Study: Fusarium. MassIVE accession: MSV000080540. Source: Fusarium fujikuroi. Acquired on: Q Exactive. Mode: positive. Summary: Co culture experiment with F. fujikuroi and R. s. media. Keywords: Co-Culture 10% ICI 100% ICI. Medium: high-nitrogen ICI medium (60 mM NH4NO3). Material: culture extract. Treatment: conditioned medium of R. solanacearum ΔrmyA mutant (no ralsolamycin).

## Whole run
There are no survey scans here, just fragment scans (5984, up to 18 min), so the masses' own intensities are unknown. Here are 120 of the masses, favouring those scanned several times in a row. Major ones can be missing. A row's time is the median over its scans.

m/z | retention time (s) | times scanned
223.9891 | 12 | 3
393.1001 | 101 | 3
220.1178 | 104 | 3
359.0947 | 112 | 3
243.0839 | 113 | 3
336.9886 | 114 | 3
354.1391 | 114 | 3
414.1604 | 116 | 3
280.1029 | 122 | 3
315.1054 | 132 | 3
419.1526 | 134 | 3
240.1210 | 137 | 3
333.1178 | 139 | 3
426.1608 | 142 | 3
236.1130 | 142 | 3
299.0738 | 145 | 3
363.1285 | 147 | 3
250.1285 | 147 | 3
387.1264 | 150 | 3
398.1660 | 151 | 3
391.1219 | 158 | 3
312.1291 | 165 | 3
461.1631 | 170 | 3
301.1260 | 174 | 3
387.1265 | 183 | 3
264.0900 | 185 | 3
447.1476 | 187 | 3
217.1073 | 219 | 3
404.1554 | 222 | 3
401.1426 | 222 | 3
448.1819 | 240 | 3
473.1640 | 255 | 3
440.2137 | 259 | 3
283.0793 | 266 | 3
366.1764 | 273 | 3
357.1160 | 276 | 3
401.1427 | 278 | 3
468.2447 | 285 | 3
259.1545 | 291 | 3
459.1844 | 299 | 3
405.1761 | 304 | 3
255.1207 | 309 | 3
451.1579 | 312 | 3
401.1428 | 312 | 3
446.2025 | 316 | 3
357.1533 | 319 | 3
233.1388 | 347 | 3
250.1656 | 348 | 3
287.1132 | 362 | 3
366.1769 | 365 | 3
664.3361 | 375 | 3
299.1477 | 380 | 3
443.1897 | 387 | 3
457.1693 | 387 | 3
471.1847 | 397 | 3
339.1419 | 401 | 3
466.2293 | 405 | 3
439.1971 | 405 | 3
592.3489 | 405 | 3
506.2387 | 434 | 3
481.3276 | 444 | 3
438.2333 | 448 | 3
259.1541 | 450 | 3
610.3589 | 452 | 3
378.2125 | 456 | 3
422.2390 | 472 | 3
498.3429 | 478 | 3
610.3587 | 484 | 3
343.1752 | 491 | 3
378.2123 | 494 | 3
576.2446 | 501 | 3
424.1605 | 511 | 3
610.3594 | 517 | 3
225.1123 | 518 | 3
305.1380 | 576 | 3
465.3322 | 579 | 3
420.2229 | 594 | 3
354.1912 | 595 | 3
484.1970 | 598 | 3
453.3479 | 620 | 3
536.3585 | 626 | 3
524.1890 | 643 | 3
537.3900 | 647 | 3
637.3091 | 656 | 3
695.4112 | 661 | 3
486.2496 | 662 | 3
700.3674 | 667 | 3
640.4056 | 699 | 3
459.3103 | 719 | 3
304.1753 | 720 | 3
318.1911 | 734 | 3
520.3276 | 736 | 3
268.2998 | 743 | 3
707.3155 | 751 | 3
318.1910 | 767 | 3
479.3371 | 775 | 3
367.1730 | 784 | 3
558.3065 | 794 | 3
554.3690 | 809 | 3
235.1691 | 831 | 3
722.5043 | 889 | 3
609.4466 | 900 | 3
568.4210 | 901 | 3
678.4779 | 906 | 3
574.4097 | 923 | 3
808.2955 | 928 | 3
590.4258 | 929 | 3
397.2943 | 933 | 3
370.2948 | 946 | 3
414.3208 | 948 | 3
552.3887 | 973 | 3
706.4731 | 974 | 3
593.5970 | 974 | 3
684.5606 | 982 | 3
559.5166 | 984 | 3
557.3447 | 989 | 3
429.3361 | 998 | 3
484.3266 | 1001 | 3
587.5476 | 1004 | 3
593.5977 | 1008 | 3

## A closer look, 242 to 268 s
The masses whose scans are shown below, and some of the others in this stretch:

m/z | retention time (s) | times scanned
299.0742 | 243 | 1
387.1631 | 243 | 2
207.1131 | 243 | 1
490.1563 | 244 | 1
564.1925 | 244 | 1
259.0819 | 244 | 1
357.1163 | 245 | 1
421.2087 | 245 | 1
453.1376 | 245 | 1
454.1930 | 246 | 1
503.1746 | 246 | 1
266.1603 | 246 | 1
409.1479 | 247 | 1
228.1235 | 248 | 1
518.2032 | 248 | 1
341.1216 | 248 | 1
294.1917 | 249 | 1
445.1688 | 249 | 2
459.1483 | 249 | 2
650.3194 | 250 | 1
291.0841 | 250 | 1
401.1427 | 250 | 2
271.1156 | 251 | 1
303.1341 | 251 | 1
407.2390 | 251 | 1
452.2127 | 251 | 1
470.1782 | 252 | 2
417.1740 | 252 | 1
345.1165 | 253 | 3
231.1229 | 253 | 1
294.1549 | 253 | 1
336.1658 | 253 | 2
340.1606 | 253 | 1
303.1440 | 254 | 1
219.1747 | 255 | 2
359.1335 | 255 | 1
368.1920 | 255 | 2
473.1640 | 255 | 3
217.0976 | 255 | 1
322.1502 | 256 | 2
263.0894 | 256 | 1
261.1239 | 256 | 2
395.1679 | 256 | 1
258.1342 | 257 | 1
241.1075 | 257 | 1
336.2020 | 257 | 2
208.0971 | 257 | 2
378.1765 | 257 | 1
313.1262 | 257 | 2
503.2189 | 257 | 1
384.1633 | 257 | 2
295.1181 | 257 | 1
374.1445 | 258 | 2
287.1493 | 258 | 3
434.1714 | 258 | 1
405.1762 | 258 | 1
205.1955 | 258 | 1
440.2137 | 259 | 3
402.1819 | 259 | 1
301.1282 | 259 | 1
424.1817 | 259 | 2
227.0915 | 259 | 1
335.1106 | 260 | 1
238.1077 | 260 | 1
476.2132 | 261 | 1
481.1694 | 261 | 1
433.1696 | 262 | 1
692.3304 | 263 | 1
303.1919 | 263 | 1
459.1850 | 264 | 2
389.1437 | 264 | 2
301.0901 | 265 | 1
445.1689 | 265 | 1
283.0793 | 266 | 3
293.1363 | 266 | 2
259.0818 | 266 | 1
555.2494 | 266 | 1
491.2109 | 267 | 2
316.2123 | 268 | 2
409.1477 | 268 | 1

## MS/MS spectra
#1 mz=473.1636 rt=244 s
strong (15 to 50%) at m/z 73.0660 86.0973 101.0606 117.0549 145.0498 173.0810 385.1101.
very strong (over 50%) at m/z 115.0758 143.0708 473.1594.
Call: Small ions: 117.0549 C5H9O3+, 101.0606 C5H9O2+, 86.0973 C5H12N+, 73.0660 C4H9O+. Often a marker: 86.0973 (leucine or isoleucine immonium); isomers are possible.

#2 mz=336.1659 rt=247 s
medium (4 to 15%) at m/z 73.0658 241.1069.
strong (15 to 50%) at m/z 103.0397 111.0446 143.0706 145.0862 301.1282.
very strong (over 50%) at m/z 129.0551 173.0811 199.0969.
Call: Candidate ion formulas, none certain: C14H26NO8+ 0.78. The first would be C14H22O8 as [M+NH4]+. Under C14H26NO8+: fragment formulas: 301.1282 C14H21O7+, 241.1069 C12H17O5+, 199.0969 C10H15O4+, 173.0811 C8H13O4+, 145.0862 C7H13O3+, 129.0551 C6H9O3+, 111.0446 C6H7O2+, 103.0397 C4H7O3+, 73.0658 C4H9O+.

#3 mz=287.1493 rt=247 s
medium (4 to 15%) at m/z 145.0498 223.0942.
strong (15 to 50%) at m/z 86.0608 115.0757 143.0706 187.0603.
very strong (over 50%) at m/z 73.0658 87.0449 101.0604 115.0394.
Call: Best ion formula, uncertain: C14H23O6+. This spectrum alone may not be enough to confirm it. Estimated probability 0.63.
Annotated peaks: 73.0658: C4H9O+; 87.0449: C4H7O2+; 101.0604: C5H9O2+; 115.0394: C5H7O3+; 115.0757: C6H11O2+; 145.0498: C6H9O4+; 187.0603: C8H11O5+
Possible structures for C14H22O6 [M+H]+ (probability): C=C(C)C(=O)OCCOCCOCCOC(=O)C(=C)C 0.35; none of these 0.65

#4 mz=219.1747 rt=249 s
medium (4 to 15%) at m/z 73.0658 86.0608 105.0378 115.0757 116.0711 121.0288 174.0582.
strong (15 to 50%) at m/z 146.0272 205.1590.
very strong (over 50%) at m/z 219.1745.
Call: Best ion formula, uncertain: C15H23O+. This scan alone may not settle the call.

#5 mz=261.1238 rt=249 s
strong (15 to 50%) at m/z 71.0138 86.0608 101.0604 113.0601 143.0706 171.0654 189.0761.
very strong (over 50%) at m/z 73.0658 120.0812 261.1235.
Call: Ion C14H17N2O3+, likely [M+H]+ of C14H16N2O3; structure open. Estimated probability 0.96. Class: Carboxylic acids and derivatives.
Annotated peaks: 71.0138: C3H3O2+; 73.0658: C4H9O+; 86.0608: C4H8NO+; 101.0604: C5H9O2+; 113.0601: C6H9O2+; 120.0812: C8H10N+; 261.1235: C14H17N2O3+ (precursor)
Possible structures for C14H16N2O3 [M+H]+ (probability): cyclo(Phe-4-Hyp), O=C1C(Cc2ccccc2)N=C(O)C2CC(O)CN12 0.13; cyclo(-L-Phe-D-6-Hyp), O=C1C(Cc2ccccc2)N=C(O)C2(O)CCCN12 0.13; none of these 0.74

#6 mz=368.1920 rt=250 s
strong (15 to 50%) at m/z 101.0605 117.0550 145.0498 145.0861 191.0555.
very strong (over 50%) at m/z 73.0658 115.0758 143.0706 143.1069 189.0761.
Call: Candidate ion formulas, none certain: C15H30NO9+ 0.65. Under C15H30NO9+: peaks explained: 191.0555 C7H11O6+, 189.0761 C8H13O5+, 145.0861 C7H13O3+, 145.0498 C6H9O4+, 143.1069 C8H15O2+, 117.0550 C5H9O3+, 115.0758 C6H11O2+, 101.0605 C5H9O2+, 73.0658 C4H9O+.

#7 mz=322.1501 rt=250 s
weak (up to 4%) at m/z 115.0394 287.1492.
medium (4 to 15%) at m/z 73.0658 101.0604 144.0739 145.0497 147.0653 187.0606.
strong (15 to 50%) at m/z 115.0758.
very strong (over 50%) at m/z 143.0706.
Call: Best ion formula, uncertain: C13H24NO8+. Estimated probability 0.55.
Annotated peaks: 73.0658: C4H9O+; 101.0604: C5H9O2+; 115.0758: C6H11O2+; 145.0497: C6H9O4+; 147.0653: C6H11O4+; 187.0606: C8H11O5+

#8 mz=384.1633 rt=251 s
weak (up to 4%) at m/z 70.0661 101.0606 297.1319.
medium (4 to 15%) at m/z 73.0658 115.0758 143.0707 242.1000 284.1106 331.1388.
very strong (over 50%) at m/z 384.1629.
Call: Small ions: 101.0606 C5H9O2+, 73.0658 C4H9O+, 70.0661 C4H8N+. Often a marker: 70.0661 (proline immonium); isomers are possible.

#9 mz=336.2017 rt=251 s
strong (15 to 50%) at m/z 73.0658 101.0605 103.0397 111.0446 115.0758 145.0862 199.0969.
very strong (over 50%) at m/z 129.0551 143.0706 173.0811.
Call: Best ion formula, uncertain: C15H30NO7+. Estimated probability 0.56.
Annotated peaks: 73.0658: C4H9O+; 101.0605: C5H9O2+; 103.0397: C4H7O3+; 111.0446: C6H7O2+; 115.0758: C6H11O2+; 129.0551: C6H9O3+; 145.0862: C7H13O3+; 173.0811: C8H13O4+

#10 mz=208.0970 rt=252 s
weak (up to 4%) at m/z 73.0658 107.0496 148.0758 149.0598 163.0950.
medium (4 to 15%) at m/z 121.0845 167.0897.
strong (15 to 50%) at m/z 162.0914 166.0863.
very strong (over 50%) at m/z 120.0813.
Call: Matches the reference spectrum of N-acetylphenylalanine. Formula C11H13NO3, ion [M+H]+, structure CC(=O)NC(Cc1ccccc1)C(=O)O.
Annotated peaks: 120.0813: C8H10N+ phenylalanine immonium; 149.0598: C9H9O2+ (piece *C(Cc1ccccc1)C(=O)O); 162.0914: C10H12NO+ loss of CH2O2; 166.0863: C9H12NO2+ loss of C2H2O

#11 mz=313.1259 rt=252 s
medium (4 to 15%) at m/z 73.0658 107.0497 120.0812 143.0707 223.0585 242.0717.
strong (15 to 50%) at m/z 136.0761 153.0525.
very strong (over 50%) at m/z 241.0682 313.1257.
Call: Small ions: 120.0812 C8H10N+, 73.0658 C4H9O+.

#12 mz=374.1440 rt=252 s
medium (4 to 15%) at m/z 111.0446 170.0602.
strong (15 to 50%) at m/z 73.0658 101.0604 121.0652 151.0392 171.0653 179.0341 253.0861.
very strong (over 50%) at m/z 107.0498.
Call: Mass differences fit C8H13NO5 to 171.0653. Small ions: 101.0604 C5H9O2+, 73.0658 C4H9O+. Candidate ion formulas, none certain: C20H24NO4S+ 0.16.

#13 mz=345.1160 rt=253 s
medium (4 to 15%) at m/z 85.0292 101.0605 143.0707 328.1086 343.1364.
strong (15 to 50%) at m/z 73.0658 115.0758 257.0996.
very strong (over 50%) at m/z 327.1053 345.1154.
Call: Mass differences fit H2O to 327.1053. Candidate ion formulas, none certain: C19H21O4S+ 0.62. Under C19H21O4S+: peaks explained: 327.1053 C19H19O3S+, 257.0996 C16H17OS+, 115.0758 C6H11O2+, 101.0605 C5H9O2+, 85.0292 C4H5O2+, 73.0658 C4H9O+.

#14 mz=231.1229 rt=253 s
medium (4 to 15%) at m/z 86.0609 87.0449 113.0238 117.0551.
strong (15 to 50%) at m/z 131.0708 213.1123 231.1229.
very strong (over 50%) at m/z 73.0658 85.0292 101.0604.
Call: Formula only (level 4): C11H18O5, [M+H]+.
Annotated peaks: 73.0658: C4H9O+; 85.0292: C4H5O2+; 87.0449: C4H7O2+; 101.0604: C5H9O2+; 113.0238: C5H5O3+; 117.0551: C5H9O3+; 131.0708: C6H11O3+; 213.1123: C11H17O4+ loss of H2O; 231.1229: C11H19O5+ (precursor)

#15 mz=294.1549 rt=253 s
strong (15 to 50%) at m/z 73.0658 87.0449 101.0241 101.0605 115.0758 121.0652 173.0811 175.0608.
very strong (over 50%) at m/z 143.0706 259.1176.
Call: Ion C12H24NO7+, likely [M+NH4]+ of C12H20O7; structure open. Estimated probability 0.85.
Annotated peaks: 73.0658: C4H9O+; 87.0449: C4H7O2+; 101.0241: C4H5O3+; 101.0605: C5H9O2+; 115.0758: C6H11O2+; 121.0652: C8H9O+; 173.0811: C8H13O4+; 175.0608: C7H11O5+; 259.1176: C12H19O6+ loss of H2O + NH3

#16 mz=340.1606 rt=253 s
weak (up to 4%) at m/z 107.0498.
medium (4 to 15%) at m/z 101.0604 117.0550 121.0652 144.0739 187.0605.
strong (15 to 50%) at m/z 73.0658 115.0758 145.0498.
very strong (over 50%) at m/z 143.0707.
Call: Candidate ion formulas, none certain: C13H26NO9+ 0.58. The first would be C13H22O9 as [M+NH4]+. Under C13H26NO9+: fragment formulas: 187.0605 C8H11O5+, 145.0498 C6H9O4+, 121.0652 C8H9O+, 117.0550 C5H9O3+, 115.0758 C6H11O2+, 101.0604 C5H9O2+, 73.0658 C4H9O+.

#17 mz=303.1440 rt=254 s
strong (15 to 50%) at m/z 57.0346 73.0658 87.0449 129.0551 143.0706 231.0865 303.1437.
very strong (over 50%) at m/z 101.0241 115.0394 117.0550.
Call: Candidate ion formulas, none certain: C14H23O7+ 0.68. The first would be C14H22O7 as [M+H]+. Under C14H23O7+: assigned product ions: 231.0865 C10H15O6+, 129.0551 C6H9O3+, 117.0550 C5H9O3+, 115.0394 C5H7O3+, 101.0241 C4H5O3+, 87.0449 C4H7O2+, 73.0658 C4H9O+, 57.0346 C3H5O+.

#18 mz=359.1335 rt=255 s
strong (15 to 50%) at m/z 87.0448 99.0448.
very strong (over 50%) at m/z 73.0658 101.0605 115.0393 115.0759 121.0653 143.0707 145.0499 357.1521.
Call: The ion is best explained as C16H23O9+.
Annotated peaks: 73.0658: C4H9O+; 87.0448: C4H7O2+; 99.0448: C5H7O2+; 101.0605: C5H9O2+; 115.0393: C5H7O3+; 115.0759: C6H11O2+; 121.0653: C8H9O+; 145.0499: C6H9O4+

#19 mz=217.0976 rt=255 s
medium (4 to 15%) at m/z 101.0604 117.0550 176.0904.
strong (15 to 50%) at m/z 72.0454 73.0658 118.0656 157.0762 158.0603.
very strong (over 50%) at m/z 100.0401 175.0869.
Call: [M+H]+ of C12H12N2O2; best candidate, uncertain: N-Acetyl-beta-oxotryptamine, CC(=O)NCC(=O)c1c[nH]c2ccccc12. Estimated probability 0.57. Class: Indoles and derivatives.
Annotated peaks: 72.0454: C3H6NO+; 73.0658: C4H9O+; 100.0401: C4H6NO2+; 101.0604: C5H9O2+; 118.0656: C8H8N+ loss of C4H5NO2; 157.0762: C10H9N2+ loss of C2H4O2; 158.0603: C10H8NO+ loss of C2H5NO; 175.0869: C10H11N2O+ loss of C2H2O
Possible structures for C12H12N2O2 [M+H]+ (probability): N-Acetyl-beta-oxotryptamine, CC(=O)NCC(=O)c1c[nH]c2ccccc12 0.57; none of these 0.43

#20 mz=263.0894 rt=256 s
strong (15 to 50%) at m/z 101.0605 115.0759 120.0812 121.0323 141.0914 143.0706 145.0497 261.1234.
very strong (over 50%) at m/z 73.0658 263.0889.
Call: Small ions: 120.0812 C8H10N+, 101.0605 C5H9O2+, 73.0658 C4H9O+. Often a marker: 120.0812 (phenylalanine immonium); isomers are possible.

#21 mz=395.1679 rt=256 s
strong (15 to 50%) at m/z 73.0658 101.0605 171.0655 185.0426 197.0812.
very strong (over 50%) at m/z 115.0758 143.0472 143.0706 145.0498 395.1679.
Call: Small ions: 101.0605 C5H9O2+, 73.0658 C4H9O+.

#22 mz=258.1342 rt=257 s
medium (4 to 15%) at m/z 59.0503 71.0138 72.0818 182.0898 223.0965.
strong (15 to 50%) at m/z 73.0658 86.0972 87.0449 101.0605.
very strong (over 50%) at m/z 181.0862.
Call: Ion C12H20NO5+, likely [M+NH4]+ of C12H16O5; structure open. Estimated probability 0.94.
Annotated peaks: 59.0503: C3H7O+; 71.0138: C3H3O2+; 73.0658: C4H9O+; 87.0449: C4H7O2+; 101.0605: C5H9O2+; 181.0862: C10H13O3+ loss of C2H7NO2; 223.0965: C12H15O4+ loss of H2O + NH3

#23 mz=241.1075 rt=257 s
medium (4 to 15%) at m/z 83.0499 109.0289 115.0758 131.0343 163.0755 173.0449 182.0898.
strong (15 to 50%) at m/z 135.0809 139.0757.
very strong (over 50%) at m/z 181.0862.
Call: Appears at about the same time as scan 22, and together they fit one molecule, C12H16O5, as [M+NH4]+ there and [M+H]+ here. So this ion is probably C12H17O5+.
Annotated peaks: 83.0499: C5H7O+; 109.0289: C6H5O2+; 115.0758: C6H11O2+; 131.0343: C5H7O4+; 135.0809: C9H11O+; 139.0757: C8H11O2+; 163.0755: C10H11O2+ loss of C2H6O3; 173.0449: C7H9O5+ loss of C5H8; 181.0862: C10H13O3+ loss of C2H4O2

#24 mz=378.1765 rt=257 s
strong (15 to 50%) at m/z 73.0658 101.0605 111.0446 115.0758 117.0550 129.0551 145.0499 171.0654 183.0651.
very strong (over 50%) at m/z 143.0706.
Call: Small ions: 117.0550 C5H9O3+, 101.0605 C5H9O2+, 73.0658 C4H9O+.

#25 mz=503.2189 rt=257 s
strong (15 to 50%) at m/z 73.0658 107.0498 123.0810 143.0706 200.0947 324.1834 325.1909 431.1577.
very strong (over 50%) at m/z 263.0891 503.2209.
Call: Small ions: 107.0498 C7H7O+, 73.0658 C4H9O+. Candidate ion formulas, none certain: C26H35N2O6S+ 0.11.

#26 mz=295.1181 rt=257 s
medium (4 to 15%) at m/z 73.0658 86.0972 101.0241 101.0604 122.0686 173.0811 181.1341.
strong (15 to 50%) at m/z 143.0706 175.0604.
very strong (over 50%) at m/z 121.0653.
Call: Small ions: 101.0241 C4H5O3+, 86.0972 C5H12N+, 73.0658 C4H9O+.

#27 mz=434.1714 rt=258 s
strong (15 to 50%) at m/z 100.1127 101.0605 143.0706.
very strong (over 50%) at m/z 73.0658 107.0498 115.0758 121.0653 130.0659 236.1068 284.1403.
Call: Small ions: 130.0659 C9H8N+, 101.0605 C5H9O2+, 100.1127 C6H14N+, 73.0658 C4H9O+. Often a marker: 130.0659 (indole methylene); isomers are possible. Candidate ion formulas, none certain: C24H24N3O5+ 0.41.

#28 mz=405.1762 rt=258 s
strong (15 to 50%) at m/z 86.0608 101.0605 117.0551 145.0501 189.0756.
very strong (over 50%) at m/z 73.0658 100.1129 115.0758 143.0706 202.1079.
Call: Small ions: 117.0551 C5H9O3+, 101.0605 C5H9O2+, 100.1129 C6H14N+, 86.0608 C4H8NO+, 73.0658 C4H9O+. Candidate ion formulas, none certain: C19H25N4O6+ 0.25.

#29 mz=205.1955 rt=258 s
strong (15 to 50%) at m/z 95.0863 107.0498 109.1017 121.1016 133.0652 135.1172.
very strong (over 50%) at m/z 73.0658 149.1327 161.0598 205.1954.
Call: Mass differences fit C4H8 to 149.1327. Small ions: 149.1327 C11H17+, 135.1172 C10H15+, 121.1016 C9H13+, 109.1017 C8H13+, 95.0863 C7H11+.

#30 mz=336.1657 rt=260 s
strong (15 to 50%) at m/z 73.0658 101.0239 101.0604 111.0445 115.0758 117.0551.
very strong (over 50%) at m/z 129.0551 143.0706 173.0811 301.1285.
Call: Mass differences fit H2O + NH3 to 301.1285. Candidate ion formulas, none certain: C14H26NO8+ 0.70. The first would be C14H22O8 as [M+NH4]+. Under C14H26NO8+: fragments: 301.1285 C14H21O7+, 173.0811 C8H13O4+, 129.0551 C6H9O3+, 117.0551 C5H9O3+, 115.0758 C6H11O2+, 111.0445 C6H7O2+, 101.0604 C5H9O2+, 101.0239 C4H5O3+, 73.0658 C4H9O+.

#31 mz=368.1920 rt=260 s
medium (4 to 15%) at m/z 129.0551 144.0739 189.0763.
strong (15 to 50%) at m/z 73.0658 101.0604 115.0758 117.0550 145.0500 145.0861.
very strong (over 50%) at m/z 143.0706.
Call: Best ion formula, uncertain: C15H30NO9+. This ion alone may not settle the call. Estimated probability 0.66.
Annotated peaks: 73.0658: C4H9O+; 101.0604: C5H9O2+; 115.0758: C6H11O2+; 117.0550: C5H9O3+; 129.0551: C6H9O3+; 145.0500: C6H9O4+; 145.0861: C7H13O3+; 189.0763: C8H13O5+

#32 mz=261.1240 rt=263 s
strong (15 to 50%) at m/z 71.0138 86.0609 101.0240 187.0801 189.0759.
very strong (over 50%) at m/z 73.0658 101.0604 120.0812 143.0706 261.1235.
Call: Ion C14H17N2O3+, likely [M+H]+ of C14H16N2O3; structure open. Estimated probability 0.94. Class: Carboxylic acids and derivatives.
Annotated peaks: 71.0138: C3H3O2+; 73.0658: C4H9O+; 86.0609: C4H8NO+; 101.0240: C4H5O3+; 101.0604: C5H9O2+; 120.0812: C8H10N+; 261.1235: C14H17N2O3+ (precursor)
Possible structures for C14H16N2O3 [M+H]+ (probability): cyclo(Phe-4-Hyp), O=C1C(Cc2ccccc2)N=C(O)C2CC(O)CN12 0.13; cyclo(-L-Phe-D-6-Hyp), O=C1C(Cc2ccccc2)N=C(O)C2(O)CCCN12 0.13; none of these 0.74

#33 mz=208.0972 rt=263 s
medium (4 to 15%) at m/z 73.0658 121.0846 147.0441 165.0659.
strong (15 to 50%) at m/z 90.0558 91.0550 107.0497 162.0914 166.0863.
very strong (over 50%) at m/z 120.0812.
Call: Best ion formula, uncertain: C11H14NO3+. Estimated probability 0.65.
Annotated peaks: 73.0658: C4H9O+; 90.0558: C3H8NO2+; 91.0550: C7H7+; 107.0497: C7H7O+; 120.0812: C8H10N+ loss of C3H4O3; 147.0441: C9H7O2+ loss of C2H7NO; 162.0914: C10H12NO+ loss of CH2O2; 166.0863: C9H12NO2+ loss of C2H2O
Possible structures for C11H13NO3 [M+H]+ (probability): phenylacetylalanine, CC(NC(=O)Cc1ccccc1)C(=O)O 0.10; none of these 0.90

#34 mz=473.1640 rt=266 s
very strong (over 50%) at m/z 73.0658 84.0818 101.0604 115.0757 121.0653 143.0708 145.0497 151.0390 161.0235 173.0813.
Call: Small ions: 101.0604 C5H9O2+, 84.0818 C5H10N+, 73.0658 C4H9O+. Often a marker: 84.0818 (lysine or pipecolate immonium); isomers are possible.

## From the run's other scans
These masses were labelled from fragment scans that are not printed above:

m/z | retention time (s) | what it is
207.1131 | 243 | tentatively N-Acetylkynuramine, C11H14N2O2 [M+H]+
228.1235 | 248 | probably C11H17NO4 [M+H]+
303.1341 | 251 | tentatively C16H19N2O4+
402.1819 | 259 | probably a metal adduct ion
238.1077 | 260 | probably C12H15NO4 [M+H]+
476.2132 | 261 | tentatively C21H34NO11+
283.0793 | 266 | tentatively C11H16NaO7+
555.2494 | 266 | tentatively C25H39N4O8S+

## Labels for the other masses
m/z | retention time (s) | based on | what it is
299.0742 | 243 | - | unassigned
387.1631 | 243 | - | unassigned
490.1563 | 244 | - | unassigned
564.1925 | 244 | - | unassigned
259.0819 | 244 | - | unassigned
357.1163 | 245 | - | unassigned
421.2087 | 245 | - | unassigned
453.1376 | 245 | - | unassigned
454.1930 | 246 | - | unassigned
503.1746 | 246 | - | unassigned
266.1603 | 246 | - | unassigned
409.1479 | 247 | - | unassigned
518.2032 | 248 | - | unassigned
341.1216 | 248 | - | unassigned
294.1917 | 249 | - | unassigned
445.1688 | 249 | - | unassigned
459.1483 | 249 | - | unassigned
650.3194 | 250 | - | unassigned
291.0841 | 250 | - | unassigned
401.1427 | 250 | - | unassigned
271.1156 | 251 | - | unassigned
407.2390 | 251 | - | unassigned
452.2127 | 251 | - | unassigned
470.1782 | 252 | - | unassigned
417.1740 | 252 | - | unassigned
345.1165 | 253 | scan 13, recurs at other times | unassigned (perhaps background, or a peak's tail)
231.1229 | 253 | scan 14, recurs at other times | probably C11H18O5 [M+H]+ (perhaps background, or a peak's tail)
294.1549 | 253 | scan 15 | probably C12H20O7 [M+NH4]+
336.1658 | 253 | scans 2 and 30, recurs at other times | unassigned (perhaps background, or a peak's tail)
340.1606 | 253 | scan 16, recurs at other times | unassigned (perhaps background, or a peak's tail)
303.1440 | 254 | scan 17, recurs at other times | unassigned (perhaps background, or a peak's tail)
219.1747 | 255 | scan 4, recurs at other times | tentatively C15H23O+ (perhaps background, or a peak's tail)
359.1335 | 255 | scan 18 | C16H23O9+
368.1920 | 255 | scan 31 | tentatively C15H30NO9+
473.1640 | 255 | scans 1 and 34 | unassigned
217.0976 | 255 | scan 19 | tentatively N-Acetyl-beta-oxotryptamine, C12H12N2O2 [M+H]+
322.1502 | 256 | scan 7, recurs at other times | tentatively C13H24NO8+ (perhaps background, or a peak's tail)
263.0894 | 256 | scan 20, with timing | probably [M+Na]+ of the molecule that gives 258.1342 (C12H16O5)
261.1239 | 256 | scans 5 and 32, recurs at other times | probably C14H16N2O3 [M+H]+ (perhaps background, or a peak's tail)
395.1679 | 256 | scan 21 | unassigned
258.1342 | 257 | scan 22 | probably C12H16O5 [M+NH4]+
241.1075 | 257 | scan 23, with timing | probably [M+H]+ of the molecule that gives 258.1342 (C12H16O5)
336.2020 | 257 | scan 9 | tentatively C15H30NO7+
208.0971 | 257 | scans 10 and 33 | putatively N-acetylphenylalanine, C11H13NO3 [M+H]+
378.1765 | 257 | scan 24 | unassigned
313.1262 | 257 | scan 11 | unassigned
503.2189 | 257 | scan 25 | unassigned
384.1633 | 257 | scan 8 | unassigned
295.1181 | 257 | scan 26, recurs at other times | unassigned (perhaps background, or a peak's tail)
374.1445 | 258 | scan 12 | unassigned
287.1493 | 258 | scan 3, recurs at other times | tentatively C14H23O6+ (perhaps background, or a peak's tail)
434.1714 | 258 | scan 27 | unassigned
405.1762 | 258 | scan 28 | unassigned
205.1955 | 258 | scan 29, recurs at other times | unassigned (perhaps background, or a peak's tail)
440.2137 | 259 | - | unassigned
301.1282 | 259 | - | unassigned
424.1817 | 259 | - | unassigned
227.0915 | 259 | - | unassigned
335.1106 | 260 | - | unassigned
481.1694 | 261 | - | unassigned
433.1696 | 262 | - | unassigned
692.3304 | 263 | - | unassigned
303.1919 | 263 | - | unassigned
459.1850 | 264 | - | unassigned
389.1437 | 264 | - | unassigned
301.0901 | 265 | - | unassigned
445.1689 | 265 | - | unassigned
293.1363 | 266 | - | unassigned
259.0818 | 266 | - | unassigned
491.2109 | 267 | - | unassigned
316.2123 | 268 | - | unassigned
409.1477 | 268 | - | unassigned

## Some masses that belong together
- At 257 s, 3 masses probably come from one molecule, C12H16O5: 258.1342 [M+NH4]+, 241.1075 [M+H]+ and 263.0894 [M+Na]+.